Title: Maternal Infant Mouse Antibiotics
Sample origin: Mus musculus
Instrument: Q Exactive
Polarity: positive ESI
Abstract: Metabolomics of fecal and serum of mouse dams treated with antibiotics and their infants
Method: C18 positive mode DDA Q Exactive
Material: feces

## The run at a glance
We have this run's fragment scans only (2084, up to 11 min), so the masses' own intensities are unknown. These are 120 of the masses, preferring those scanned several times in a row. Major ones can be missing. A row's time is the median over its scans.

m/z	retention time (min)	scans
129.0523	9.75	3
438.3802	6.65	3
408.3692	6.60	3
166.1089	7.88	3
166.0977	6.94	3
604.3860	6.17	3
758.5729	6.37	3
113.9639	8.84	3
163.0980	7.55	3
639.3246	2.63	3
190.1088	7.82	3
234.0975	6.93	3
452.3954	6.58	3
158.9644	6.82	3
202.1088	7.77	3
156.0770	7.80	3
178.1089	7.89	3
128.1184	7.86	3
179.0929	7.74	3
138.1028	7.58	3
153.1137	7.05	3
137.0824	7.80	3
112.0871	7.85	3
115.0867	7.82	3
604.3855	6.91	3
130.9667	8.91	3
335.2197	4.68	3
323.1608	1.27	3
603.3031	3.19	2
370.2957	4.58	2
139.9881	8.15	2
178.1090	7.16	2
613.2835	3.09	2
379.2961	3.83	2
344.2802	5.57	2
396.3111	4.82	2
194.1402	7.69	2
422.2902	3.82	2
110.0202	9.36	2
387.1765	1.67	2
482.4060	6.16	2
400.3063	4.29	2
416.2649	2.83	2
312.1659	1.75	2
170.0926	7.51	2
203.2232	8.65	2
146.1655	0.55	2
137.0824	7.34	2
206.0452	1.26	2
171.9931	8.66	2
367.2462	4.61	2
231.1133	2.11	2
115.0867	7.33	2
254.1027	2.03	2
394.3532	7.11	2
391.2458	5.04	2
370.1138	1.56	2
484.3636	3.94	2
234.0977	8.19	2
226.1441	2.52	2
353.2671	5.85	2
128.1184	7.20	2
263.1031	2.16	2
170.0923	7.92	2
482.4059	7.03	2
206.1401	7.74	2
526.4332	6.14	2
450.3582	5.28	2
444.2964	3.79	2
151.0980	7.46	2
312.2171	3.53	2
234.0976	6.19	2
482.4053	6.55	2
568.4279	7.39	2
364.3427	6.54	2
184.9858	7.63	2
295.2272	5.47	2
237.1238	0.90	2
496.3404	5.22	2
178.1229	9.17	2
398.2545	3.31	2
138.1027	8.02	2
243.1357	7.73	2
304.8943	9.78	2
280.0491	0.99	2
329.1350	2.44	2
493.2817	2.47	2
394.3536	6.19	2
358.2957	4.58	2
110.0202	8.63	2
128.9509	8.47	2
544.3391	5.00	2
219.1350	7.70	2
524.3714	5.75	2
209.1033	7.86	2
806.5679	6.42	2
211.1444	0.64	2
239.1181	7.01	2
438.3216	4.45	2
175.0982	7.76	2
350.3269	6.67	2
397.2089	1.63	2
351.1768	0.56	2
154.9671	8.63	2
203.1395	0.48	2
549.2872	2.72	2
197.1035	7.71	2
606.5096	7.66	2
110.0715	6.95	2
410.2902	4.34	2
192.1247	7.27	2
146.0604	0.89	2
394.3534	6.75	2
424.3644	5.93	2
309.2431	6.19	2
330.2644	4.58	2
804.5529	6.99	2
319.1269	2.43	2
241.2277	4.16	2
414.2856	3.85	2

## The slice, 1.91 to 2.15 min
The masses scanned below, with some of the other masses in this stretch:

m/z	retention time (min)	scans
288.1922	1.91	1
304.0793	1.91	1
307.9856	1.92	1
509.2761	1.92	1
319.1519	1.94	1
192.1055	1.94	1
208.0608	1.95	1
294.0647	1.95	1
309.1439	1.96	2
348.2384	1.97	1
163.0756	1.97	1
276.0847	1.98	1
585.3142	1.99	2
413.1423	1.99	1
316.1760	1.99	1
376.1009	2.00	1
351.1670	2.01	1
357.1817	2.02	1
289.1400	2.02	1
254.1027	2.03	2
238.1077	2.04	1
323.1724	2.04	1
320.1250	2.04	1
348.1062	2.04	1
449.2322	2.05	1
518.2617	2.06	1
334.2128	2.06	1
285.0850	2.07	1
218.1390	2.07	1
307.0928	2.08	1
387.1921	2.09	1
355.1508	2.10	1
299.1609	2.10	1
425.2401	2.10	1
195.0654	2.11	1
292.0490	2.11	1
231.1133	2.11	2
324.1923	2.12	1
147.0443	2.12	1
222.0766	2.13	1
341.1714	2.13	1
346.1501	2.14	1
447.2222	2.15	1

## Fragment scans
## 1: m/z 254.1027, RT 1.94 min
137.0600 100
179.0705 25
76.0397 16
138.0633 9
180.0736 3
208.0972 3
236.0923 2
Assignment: Likely formula C12H15NO5 ([M+H]+, ion C12H16NO5+).
Peaks:
- 179.0705 C10H11O3+ loss of C2H5NO2
- 137.0600 C8H9O2+
- 76.0397 C2H6NO2+
Candidates for C12H15NO5 [M+H]+, with the chance of each:
- 0.15 2-[3-(4-hydroxy-3-methoxyphenyl)propanoylamino]acetic acid, COc1cc(CCC(=O)NCC(=O)O)ccc1O (in silico)
- 0.85 not listed

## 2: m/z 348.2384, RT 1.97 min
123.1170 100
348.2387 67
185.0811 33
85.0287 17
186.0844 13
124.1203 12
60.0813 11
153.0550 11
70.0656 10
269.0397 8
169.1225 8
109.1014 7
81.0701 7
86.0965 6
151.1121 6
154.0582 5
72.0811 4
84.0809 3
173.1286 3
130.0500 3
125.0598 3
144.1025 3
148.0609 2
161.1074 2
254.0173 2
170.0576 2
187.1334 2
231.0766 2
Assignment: Tentative formulas, best first: C17H34NO6+ 0.60. Under C17H34NO6+: assigned ions: 185.0811 C9H13O4+, 169.1225 C10H17O2+, 153.0550 C8H9O3+, 151.1121 C10H15O+, 123.1170 C9H15+, 109.1014 C8H13+, 85.0287 C4H5O2+, 81.0701 C6H9+.

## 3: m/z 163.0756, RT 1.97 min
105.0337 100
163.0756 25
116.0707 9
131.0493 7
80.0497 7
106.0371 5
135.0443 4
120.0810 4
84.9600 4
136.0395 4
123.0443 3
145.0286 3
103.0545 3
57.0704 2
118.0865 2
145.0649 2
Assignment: Composition C10H11O2+; not identified further.
Peaks:
- 163.0756 C10H11O2+ precursor
- 135.0443 C8H7O2+ loss of C2H4
- 131.0493 C9H7O+ loss of CH4O
- 105.0337 C7H5O+ loss of C3H6O
Candidates, with the chance of each:
- 0.21 CC(C)C(=O)c1ccc(O)c(O)c1 as [M+H-H2O]+
- 0.10 Allyl benzoate, C=CCOC(=O)c1ccccc1 as [M+H]+
- 0.05 Benzoylacetone, CC(=O)CC(=O)c1ccccc1 as [M+H]+
- 0.64 not listed

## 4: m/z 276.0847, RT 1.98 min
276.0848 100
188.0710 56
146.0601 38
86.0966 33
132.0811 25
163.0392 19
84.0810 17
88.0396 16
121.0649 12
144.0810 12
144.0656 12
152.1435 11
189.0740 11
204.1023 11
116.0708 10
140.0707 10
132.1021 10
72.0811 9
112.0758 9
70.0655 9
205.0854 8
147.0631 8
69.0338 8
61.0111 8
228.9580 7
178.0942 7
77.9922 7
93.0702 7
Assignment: Comes out with scan 1, and the two masses fit one molecule, C12H15NO5, as [M+H]+ there and [M+Na]+ here. The ion is then C12H15NNaO5+.
Peaks:
- 276.0848 C12H15NNaO5+ precursor
- 205.0854 C12H13O3+ loss of H2NNaO2
- 188.0710 C11H10NO2+
- 163.0392 C9H7O3+
- 146.0601 C9H8NO+
- 144.0810 C10H10N+
- 144.0656 C6H10NO3+
- 140.0707 C7H10NO2+
- 132.0811 C9H10N+
- 121.0649 C8H9O+
- 116.0708 C5H10NO2+
- 112.0758 C6H10NO+
- 93.0702 C7H9+
- 88.0396 C3H6NO2+
- 86.0966 C5H12N+
- 84.0810 C5H10N+
- 72.0811 C4H10N+
- 70.0655 C4H8N+
- 69.0338 C4H5O+

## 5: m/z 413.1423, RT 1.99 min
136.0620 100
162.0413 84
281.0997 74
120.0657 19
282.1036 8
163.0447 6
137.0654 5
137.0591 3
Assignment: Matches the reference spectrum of N6-Threonylcarbamoyladenosine. Formula C15H20N6O8, ion [M+H]+, structure c12ncnc(NC(=O)NC(C(=O)O)C(C)O)c1ncn2C1OC(CO)C(O)C1O.
Peaks:
- 281.0997 C10H13N6O4+ (*n1cnc2c(NC(=O)NC(C(=O)O)C(C)O)ncnc21)
- 162.0413 C6H4N5O+
- 137.0591 C8H9O2+
- 136.0620 C5H6N5+ protonated adenine
- 120.0657 C4H10NO3+ (*NC(C(=O)O)C(C)O)

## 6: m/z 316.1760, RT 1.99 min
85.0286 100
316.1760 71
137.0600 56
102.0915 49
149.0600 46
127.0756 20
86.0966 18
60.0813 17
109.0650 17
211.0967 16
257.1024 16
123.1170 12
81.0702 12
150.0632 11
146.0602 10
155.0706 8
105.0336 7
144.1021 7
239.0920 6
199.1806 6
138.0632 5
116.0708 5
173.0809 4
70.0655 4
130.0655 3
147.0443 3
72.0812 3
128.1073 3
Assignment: CAR 8:2;O2, C15H25NO6, [M+H]+; acylcarnitine by its class-specific fragments.
Peaks:
- 316.1760 C15H26NO6+ precursor
- 257.1024 C12H17O6+ loss of C3H9N
- 239.0920 C12H15O5+
- 211.0967 C11H15O4+
- 155.0706 C8H11O3+
- 149.0600 C9H9O2+
- 146.0602 C9H8NO+
- 144.1021 C7H14NO2+
- 137.0600 C8H9O2+
- 127.0756 C7H11O2+
- 123.1170 C9H15+
- 116.0708 C5H10NO2+
- 109.0650 C7H9O+
- 105.0336 C7H5O+
- 102.0915 C5H12NO+
- 86.0966 C5H12N+
- 85.0286 C4H5O2+
- 81.0702 C6H9+
- 60.0813 C3H10N+

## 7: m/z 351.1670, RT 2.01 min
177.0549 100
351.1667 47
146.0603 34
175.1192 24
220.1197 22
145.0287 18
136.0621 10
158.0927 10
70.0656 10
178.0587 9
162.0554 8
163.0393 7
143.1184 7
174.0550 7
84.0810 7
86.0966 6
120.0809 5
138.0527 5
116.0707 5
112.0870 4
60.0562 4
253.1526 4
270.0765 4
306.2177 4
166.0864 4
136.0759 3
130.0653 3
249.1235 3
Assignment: Likely formula C16H22N4O5 ([M+H]+, ion C16H23N4O5+).
Peaks:
- 351.1667 C16H23N4O5+ precursor
- 177.0549 C10H9O3+
- 175.1192 C6H15N4O2+
- 174.0550 C10H8NO2+
- 163.0393 C9H7O3+
- 162.0554 C9H8NO2+
- 158.0927 C6H12N3O2+
- 146.0603 C9H8NO+
- 145.0287 C9H5O2+
- 143.1184 C7H15N2O+
- 120.0809 C8H10N+
- 116.0707 C5H10NO2+
- 86.0966 C5H12N+
- 84.0810 C5H10N+
- 70.0656 C4H8N+
Candidates for C16H22N4O5 [M+H]+, with the chance of each:
- 0.15 COc1cc(C=CC(=O)NC(CCCNC(=N)N)C(=O)O)ccc1O (in silico)
- 0.06 COC(=Cc1ccc(O)cc1)C(=O)NC(=N)NCCCC(N)C(=O)O
- 0.03 COc1cc(C=CC(=O)O)ccc1OC(=O)C(N)CCCN=C(N)N
- 0.76 not listed

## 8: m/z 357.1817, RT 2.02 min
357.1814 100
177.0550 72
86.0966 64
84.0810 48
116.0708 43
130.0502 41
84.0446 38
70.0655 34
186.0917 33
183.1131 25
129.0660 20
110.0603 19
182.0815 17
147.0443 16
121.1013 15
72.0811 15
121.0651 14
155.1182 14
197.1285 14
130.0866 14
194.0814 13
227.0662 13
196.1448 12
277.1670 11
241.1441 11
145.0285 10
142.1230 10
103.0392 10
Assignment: Tentative formulas, best first: C20H25N2O4+ 0.81. Top candidate: [M+H]+ of C20H24N2O4. Under C20H25N2O4+: fragments: 241.1441 C13H21O4+, 197.1285 C10H17N2O2+, 194.0814 C10H12NO3+, 186.0917 C12H12NO+, 183.1131 C9H15N2O2+, 182.0815 C9H12NO3+, 177.0550 C10H9O3+, 155.1182 C8H15N2O+, 147.0443 C9H7O2+, 145.0285 C9H5O2+, 142.1230 C8H16NO+, 130.0866 C6H12NO2+, 130.0502 C5H8NO3+, 129.0660 C5H9N2O2+, 121.1013 C9H13+, 121.0651 C8H9O+, 116.0708 C5H10NO2+, 110.0603 C6H8NO+, 103.0392 C4H7O3+, 86.0966 C5H12N+, 84.0810 C5H10N+, 84.0446 C4H6NO+, 72.0811 C4H10N+, 70.0655 C4H8N+.

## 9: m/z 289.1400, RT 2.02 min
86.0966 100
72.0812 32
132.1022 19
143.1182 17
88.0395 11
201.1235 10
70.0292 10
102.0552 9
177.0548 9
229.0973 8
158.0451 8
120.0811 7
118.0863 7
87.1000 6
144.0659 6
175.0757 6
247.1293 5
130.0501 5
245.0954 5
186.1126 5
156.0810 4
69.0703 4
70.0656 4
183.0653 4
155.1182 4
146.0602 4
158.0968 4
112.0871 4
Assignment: Likely formula C12H20N2O6 ([M+H]+, ion C12H21N2O6+). Class: Carboxylic acids and derivatives.
Peaks:
- 247.1293 C10H19N2O5+ loss of C2H2O
- 201.1235 C9H17N2O3+ loss of C3H4O3
- 186.1126 C9H16NO3+
- 183.0653 C9H11O4+
- 177.0548 C10H9O3+
- 175.0757 C11H11O2+
- 158.0968 C11H12N+
- 158.0451 C6H8NO4+
- 156.0810 C11H10N+
- 155.1182 C8H15N2O+
- 146.0602 C9H8NO+
- 144.0659 C6H10NO3+
- 143.1182 C7H15N2O+
- 132.1022 C6H14NO2+
- 130.0501 C5H8NO3+
- 120.0811 C8H10N+
- 118.0863 C5H12NO2+
- 102.0552 C4H8NO2+
- 88.0395 C3H6NO2+
- 86.0966 C5H12N+
- 72.0812 C4H10N+
- 70.0656 C4H8N+
- 70.0292 C3H4NO+
- 69.0703 C5H9+

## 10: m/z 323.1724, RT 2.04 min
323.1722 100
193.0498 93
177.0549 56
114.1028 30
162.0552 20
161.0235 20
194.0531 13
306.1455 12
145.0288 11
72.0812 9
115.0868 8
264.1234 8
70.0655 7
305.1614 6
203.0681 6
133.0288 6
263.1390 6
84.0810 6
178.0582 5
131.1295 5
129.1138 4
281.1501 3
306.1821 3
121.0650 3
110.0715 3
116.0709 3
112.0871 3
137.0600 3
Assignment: Likely formula C15H22N4O4 ([M+H]+, ion C15H23N4O4+).
Peaks:
- 323.1722 C15H23N4O4+ precursor
- 306.1455 C15H20N3O4+ loss of NH3
- 305.1614 C15H21N4O3+ loss of H2O
- 264.1234 C14H18NO4+ loss of CH5N3
- 263.1390 C14H19N2O3+ loss of CH4N2O
- 193.0498 C10H9O4+
- 177.0549 C10H9O3+
- 162.0552 C9H8NO2+
- 161.0235 C9H5O3+
- 145.0288 C9H5O2+
- 133.0288 C8H5O2+
- 131.1295 C5H15N4+
- 129.1138 C5H13N4+
- 115.0868 C5H11N2O+
- 114.1028 C5H12N3+
- 84.0810 C5H10N+
- 72.0812 C4H10N+
- 70.0655 C4H8N+

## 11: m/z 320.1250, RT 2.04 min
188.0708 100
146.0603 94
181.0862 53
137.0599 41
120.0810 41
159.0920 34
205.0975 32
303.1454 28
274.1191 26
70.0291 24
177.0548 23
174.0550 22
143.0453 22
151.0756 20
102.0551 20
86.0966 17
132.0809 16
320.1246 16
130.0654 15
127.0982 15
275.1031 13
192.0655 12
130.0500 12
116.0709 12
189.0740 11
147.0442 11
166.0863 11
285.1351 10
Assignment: Tentatively aspartyltryptophan, NC(CC(=O)O)C(=O)NC(Cc1c[nH]c2ccccc12)C(=O)O or a related isomer (C15H17N3O5, [M+H]+). Class: Carboxylic acids and derivatives.
Peaks:
- 320.1246 C15H18N3O5+ precursor
- 275.1031 C14H15N2O4+ loss of CH3NO
- 274.1191 C14H16N3O3+ loss of CH2O2
- 205.0975 C11H13N2O2+
- 192.0655 C10H10NO3+
- 188.0708 C11H10NO2+
- 181.0862 C10H13O3+
- 177.0548 C10H9O3+
- 174.0550 C10H8NO2+
- 166.0863 C9H12NO2+
- 159.0920 C10H11N2+
- 151.0756 C9H11O2+
- 147.0442 C9H7O2+
- 146.0603 C9H8NO+
- 143.0453 C5H7N2O3+
- 137.0599 C8H9O2+
- 132.0809 C9H10N+
- 130.0654 C9H8N+
- 130.0500 C5H8NO3+
- 120.0810 C8H10N+
- 116.0709 C5H10NO2+
- 102.0551 C4H8NO2+
- 86.0966 C5H12N+
- 70.0291 C3H4NO+
Candidates for C15H17N3O5 [M+H]+, with the chance of each:
- 0.06 aspartyltryptophan, NC(CC(=O)O)C(=O)NC(Cc1c[nH]c2ccccc12)C(=O)O
- 0.04 NC(CC(=O)NC(Cc1c[nH]c2ccccc12)C(=O)O)C(=O)O
- 0.90 not listed

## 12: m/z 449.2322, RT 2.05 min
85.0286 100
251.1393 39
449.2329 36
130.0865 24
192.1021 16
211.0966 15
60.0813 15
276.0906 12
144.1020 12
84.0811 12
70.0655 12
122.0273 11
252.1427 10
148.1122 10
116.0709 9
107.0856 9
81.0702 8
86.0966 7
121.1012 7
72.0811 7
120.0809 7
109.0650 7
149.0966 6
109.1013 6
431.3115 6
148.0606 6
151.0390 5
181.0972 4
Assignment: Tentative formulas, best first: C20H37N2O7S+ 0.60. Under C20H37N2O7S+: assigned product ions: 276.0906 C11H18NO5S+, 251.1393 C13H19N2O3+, 211.0966 C11H15O4+, 192.1021 C11H14NO2+, 181.0972 C9H13N2O2+, 151.0390 C8H7O3+, 149.0966 C10H13O+, 148.1122 C10H14N+, 148.0606 C5H10NO4+, 144.1020 C7H14NO2+, 130.0865 C6H12NO2+, 122.0273 C3H8NO2S+, 121.1012 C9H13+, 120.0809 C8H10N+, 116.0709 C5H10NO2+, 109.1013 C8H13+, 109.0650 C7H9O+, 107.0856 C8H11+, 86.0966 C5H12N+, 85.0286 C4H5O2+, 84.0811 C5H10N+, 81.0702 C6H9+, 72.0811 C4H10N+, 70.0655 C4H8N+, 60.0813 C3H10N+.

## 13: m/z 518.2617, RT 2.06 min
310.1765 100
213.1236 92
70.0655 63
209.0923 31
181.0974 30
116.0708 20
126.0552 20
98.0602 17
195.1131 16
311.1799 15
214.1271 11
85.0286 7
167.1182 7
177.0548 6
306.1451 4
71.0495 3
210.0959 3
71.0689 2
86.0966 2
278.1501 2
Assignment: Likely formula C25H35N5O7 ([M+H]+, ion C25H36N5O7+).
Peaks:
- 310.1765 C15H24N3O4+
- 213.1236 C10H17N2O3+
- 209.0923 C10H13N2O3+
- 195.1131 C10H15N2O2+
- 181.0974 C9H13N2O2+
- 177.0548 C10H9O3+
- 167.1182 C9H15N2O+
- 126.0552 C6H8NO2+
- 116.0708 C5H10NO2+
- 98.0602 C5H8NO+
- 85.0286 C4H5O2+
- 70.0655 C4H8N+

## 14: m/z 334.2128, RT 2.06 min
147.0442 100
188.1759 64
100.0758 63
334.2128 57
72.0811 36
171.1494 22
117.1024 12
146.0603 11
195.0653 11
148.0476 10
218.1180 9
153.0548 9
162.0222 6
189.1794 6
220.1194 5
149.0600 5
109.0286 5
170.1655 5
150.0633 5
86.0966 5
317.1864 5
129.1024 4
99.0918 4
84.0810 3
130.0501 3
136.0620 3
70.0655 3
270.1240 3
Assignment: Likely formula C18H27N3O3 ([M+H]+, ion C18H28N3O3+). Class: Cinnamic acids and derivatives.
Peaks:
- 334.2128 C18H28N3O3+ precursor
- 317.1864 C18H25N2O3+ loss of NH3
- 218.1180 C13H16NO2+
- 188.1759 C9H22N3O+
- 171.1494 C9H19N2O+
- 170.1655 C9H20N3+
- 153.0548 C8H9O3+
- 149.0600 C9H9O2+
- 147.0442 C9H7O2+
- 146.0603 C9H8NO+
- 117.1024 C5H13N2O+
- 109.0286 C6H5O2+
- 100.0758 C5H10NO+
- 86.0966 C5H12N+
- 72.0811 C4H10N+
Candidates for C18H27N3O3 [M+H]+, with the chance of each:
- 0.19 CC(=O)NCCCNCCCCNC(=O)C=Cc1ccc(O)cc1 (in silico)
- 0.81 not listed

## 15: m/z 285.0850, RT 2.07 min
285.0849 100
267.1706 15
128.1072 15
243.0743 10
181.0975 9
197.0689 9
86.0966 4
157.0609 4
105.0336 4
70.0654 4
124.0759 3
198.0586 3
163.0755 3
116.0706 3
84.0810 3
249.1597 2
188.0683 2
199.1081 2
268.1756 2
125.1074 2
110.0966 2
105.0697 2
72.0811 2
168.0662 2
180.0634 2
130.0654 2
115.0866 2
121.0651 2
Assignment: Likely formula C13H14N2O4 ([M+Na]+, ion C13H14N2NaO4+). Another ion of the same compound would help confirm this.
Peaks:
- 285.0849 C13H14N2NaO4+ precursor
- 243.0743 C11H12N2NaO3+ loss of C2H2O
- 197.0689 C10H10N2NaO+ loss of C3H4O3
- 188.0683 C9H11NNaO2+ loss of C4H3NO2
- 181.0975 C9H13N2O2+
- 180.0634 C7H11NNaO3+
- 168.0662 C8H10NO3+
- 163.0755 C10H11O2+
- 157.0609 C6H9N2O3+
- 130.0654 C9H8N+
- 124.0759 C7H10NO+
- 121.0651 C8H9O+
- 116.0706 C5H10NO2+
- 115.0866 C5H11N2O+
- 110.0966 C7H12N+
- 105.0697 C8H9+
- 105.0336 C7H5O+
- 84.0810 C5H10N+
- 72.0811 C4H10N+
- 70.0654 C4H8N+

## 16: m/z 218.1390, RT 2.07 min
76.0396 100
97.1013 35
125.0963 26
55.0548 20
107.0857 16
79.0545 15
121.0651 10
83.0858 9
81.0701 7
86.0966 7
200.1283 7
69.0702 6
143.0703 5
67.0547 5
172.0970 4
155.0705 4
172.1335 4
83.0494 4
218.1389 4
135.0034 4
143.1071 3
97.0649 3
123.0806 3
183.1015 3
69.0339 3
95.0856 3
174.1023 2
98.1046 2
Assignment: Level 3: related to the [M+H]+ ion of 3-hydroxynonanoyl glycine, CCCCCCC(O)CC(=O)NCC(=O)O, with -CH2 (-14.0157 Da). Ion C10H20NO4+, neutral C10H19NO4. Reads as one CH2 fewer (demethylated form or lower homolog). The formula is firmer than the structure.
Peaks:
- 218.1389 C10H20NO4+ precursor
- 200.1283 C10H18NO3+ loss of H2O
- 125.0963 C8H13O+ loss of C2H7NO3
- 107.0857 C8H11+
- 97.1013 C7H13+
- 97.0649 C6H9O+
- 95.0856 C7H11+
- 83.0858 C6H11+
- 83.0494 C5H7O+
- 81.0701 C6H9+
- 79.0545 C6H7+
- 76.0396 C2H6NO2+
- 69.0702 C5H9+
- 69.0339 C4H5O+
- 67.0547 C5H7+
- 55.0548 C4H7+

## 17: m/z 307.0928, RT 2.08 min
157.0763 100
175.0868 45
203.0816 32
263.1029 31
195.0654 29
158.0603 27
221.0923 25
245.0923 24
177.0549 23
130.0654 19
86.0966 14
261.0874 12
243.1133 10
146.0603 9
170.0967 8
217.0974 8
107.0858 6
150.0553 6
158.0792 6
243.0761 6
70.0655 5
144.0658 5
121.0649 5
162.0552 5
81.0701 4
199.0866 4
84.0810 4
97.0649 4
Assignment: Likely formula C14H14N2O6 ([M+H]+, ion C14H15N2O6+). This scan alone may not settle the call.
Peaks:
- 263.1029 C13H15N2O4+ loss of CO2
- 261.0874 C13H13N2O4+ loss of CH2O2
- 245.0923 C13H13N2O3+ loss of CH2O3
- 243.0761 C13H11N2O3+ loss of CH2O2 + H2O
- 221.0923 C11H13N2O3+ loss of C3H2O3
- 217.0974 C12H13N2O2+ loss of C2H2O4
- 203.0816 C11H11N2O2+
- 199.0866 C12H11N2O+
- 195.0654 C10H11O4+
- 177.0549 C10H9O3+
- 175.0868 C10H11N2O+
- 170.0967 C12H12N+
- 162.0552 C9H8NO2+
- 158.0603 C10H8NO+
- 157.0763 C10H9N2+
- 150.0553 C8H8NO2+
- 146.0603 C9H8NO+
- 144.0658 C6H10NO3+
- 130.0654 C9H8N+
- 121.0649 C8H9O+
- 107.0858 C8H11+
- 81.0701 C6H9+
- 70.0655 C4H8N+

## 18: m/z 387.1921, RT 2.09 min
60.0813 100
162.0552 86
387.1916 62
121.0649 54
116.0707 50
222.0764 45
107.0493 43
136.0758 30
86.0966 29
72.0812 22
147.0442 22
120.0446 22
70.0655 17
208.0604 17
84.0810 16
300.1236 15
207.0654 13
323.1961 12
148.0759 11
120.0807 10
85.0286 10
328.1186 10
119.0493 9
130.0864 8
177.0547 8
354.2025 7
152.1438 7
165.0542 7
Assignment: Likely formula C21H27N2O5 ([M]+, ion C21H27N2O5+).
Peaks:
- 387.1916 C21H27N2O5+ precursor
- 328.1186 C18H18NO5+ loss of C3H9N
- 300.1236 C17H18NO4+ loss of C4H9NO
- 222.0764 C11H12NO4+
- 208.0604 C10H10NO4+
- 207.0654 C11H11O4+
- 177.0547 C10H9O3+
- 165.0542 C9H9O3+
- 162.0552 C9H8NO2+
- 152.1438 C10H18N+
- 148.0759 C9H10NO+
- 147.0442 C9H7O2+
- 136.0758 C8H10NO+
- 130.0864 C6H12NO2+
- 121.0649 C8H9O+
- 120.0807 C8H10N+
- 120.0446 C7H6NO+
- 119.0493 C8H7O+
- 116.0707 C5H10NO2+
- 107.0493 C7H7O+
- 86.0966 C5H12N+
- 85.0286 C4H5O2+
- 84.0810 C5H10N+
- 72.0812 C4H10N+
- 70.0655 C4H8N+
- 60.0813 C3H10N+
Candidates for C21H27N2O5 [M]+, with the chance of each:
- 0.22 C[N+](C)(C)C(Cc1ccc(O)cc1)C(=O)NC(Cc1ccc(O)cc1)C(=O)O (in silico)
- 0.78 not listed

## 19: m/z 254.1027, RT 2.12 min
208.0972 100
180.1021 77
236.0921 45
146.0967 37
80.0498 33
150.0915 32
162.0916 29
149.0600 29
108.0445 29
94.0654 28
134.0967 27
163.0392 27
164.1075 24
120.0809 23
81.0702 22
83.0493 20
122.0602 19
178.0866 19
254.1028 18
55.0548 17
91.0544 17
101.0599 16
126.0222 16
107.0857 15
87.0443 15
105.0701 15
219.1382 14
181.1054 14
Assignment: Likely formula C12H15NO5 ([M+H]+, ion C12H16NO5+).
Peaks:
- 254.1028 C12H16NO5+ precursor
- 236.0921 C12H14NO4+ loss of H2O
- 208.0972 C11H14NO3+ loss of CH2O2
- 180.1021 C10H14NO2+ loss of C2H2O3
- 178.0866 C10H12NO2+ loss of C2H4O3
- 164.1075 C10H14NO+ loss of C2H2O4
- 163.0392 C9H7O3+ loss of C3H9NO2
- 162.0916 C10H12NO+ loss of C2H4O4
- 150.0915 C9H12NO+
- 149.0600 C9H9O2+
- 146.0967 C10H12N+
- 134.0967 C9H12N+
- 122.0602 C7H8NO+
- 120.0809 C8H10N+
- 108.0445 C6H6NO+
- 107.0857 C8H11+
- 105.0701 C8H9+
- 101.0599 C5H9O2+
- 94.0654 C6H8N+
- 91.0544 C7H7+
- 87.0443 C4H7O2+
- 83.0493 C5H7O+
- 81.0702 C6H9+
- 80.0498 C5H6N+
- 55.0548 C4H7+

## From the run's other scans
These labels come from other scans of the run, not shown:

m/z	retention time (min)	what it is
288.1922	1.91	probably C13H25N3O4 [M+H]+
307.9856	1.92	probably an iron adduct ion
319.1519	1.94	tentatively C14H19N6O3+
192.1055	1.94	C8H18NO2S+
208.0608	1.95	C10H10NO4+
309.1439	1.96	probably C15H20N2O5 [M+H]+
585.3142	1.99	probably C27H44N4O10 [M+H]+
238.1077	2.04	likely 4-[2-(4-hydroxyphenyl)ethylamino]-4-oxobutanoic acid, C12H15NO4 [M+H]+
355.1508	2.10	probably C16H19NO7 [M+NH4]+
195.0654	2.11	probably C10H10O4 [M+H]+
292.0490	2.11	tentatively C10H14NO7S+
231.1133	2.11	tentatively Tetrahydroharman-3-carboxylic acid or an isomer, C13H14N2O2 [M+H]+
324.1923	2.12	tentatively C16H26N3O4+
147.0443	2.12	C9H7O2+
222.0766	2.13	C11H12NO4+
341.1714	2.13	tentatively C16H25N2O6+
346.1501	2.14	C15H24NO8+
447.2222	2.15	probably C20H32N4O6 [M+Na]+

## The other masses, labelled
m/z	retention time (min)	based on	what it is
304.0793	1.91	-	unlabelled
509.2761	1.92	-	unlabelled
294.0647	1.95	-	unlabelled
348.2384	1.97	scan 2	unlabelled
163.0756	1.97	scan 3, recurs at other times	C10H11O2+ (perhaps background, or a peak's tail)
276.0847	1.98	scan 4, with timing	probably [M+Na]+ of the molecule that gives 254.1027 (C12H15NO5)
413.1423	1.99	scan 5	putatively N6-Threonylcarbamoyladenosine, C15H20N6O8 [M+H]+
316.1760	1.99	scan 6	CAR 8:2;O2, C15H25NO6 [M+H]+
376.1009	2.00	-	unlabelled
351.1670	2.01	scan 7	probably C16H22N4O5 [M+H]+
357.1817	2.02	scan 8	unlabelled
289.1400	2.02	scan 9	probably C12H20N2O6 [M+H]+
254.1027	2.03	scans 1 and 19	probably C12H15NO5 [M+H]+
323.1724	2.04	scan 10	probably C15H22N4O4 [M+H]+
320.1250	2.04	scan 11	tentatively aspartyltryptophan or an isomer, C15H17N3O5 [M+H]+
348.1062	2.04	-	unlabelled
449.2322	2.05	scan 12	unlabelled
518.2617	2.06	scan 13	probably C25H35N5O7 [M+H]+
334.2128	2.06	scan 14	probably C18H27N3O3 [M+H]+
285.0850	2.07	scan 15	probably C13H14N2O4 [M+Na]+
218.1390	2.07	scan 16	probably C10H19NO4 [M+H]+
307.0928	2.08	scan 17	probably C14H14N2O6 [M+H]+
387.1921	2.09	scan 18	probably C21H27N2O5 [M]+
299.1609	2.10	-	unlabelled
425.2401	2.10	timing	probably [M+H]+ of the molecule that gives 447.2222 (C20H32N4O6)

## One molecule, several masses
- At 2.03 min, 2 masses probably come from one molecule, C12H15NO5: 254.1027 [M+H]+ and 276.0847 [M+Na]+.
- At 2.15 min, 2 masses probably come from one molecule, C20H32N4O6: 447.2222 [M+Na]+ and 425.2401 [M+H]+.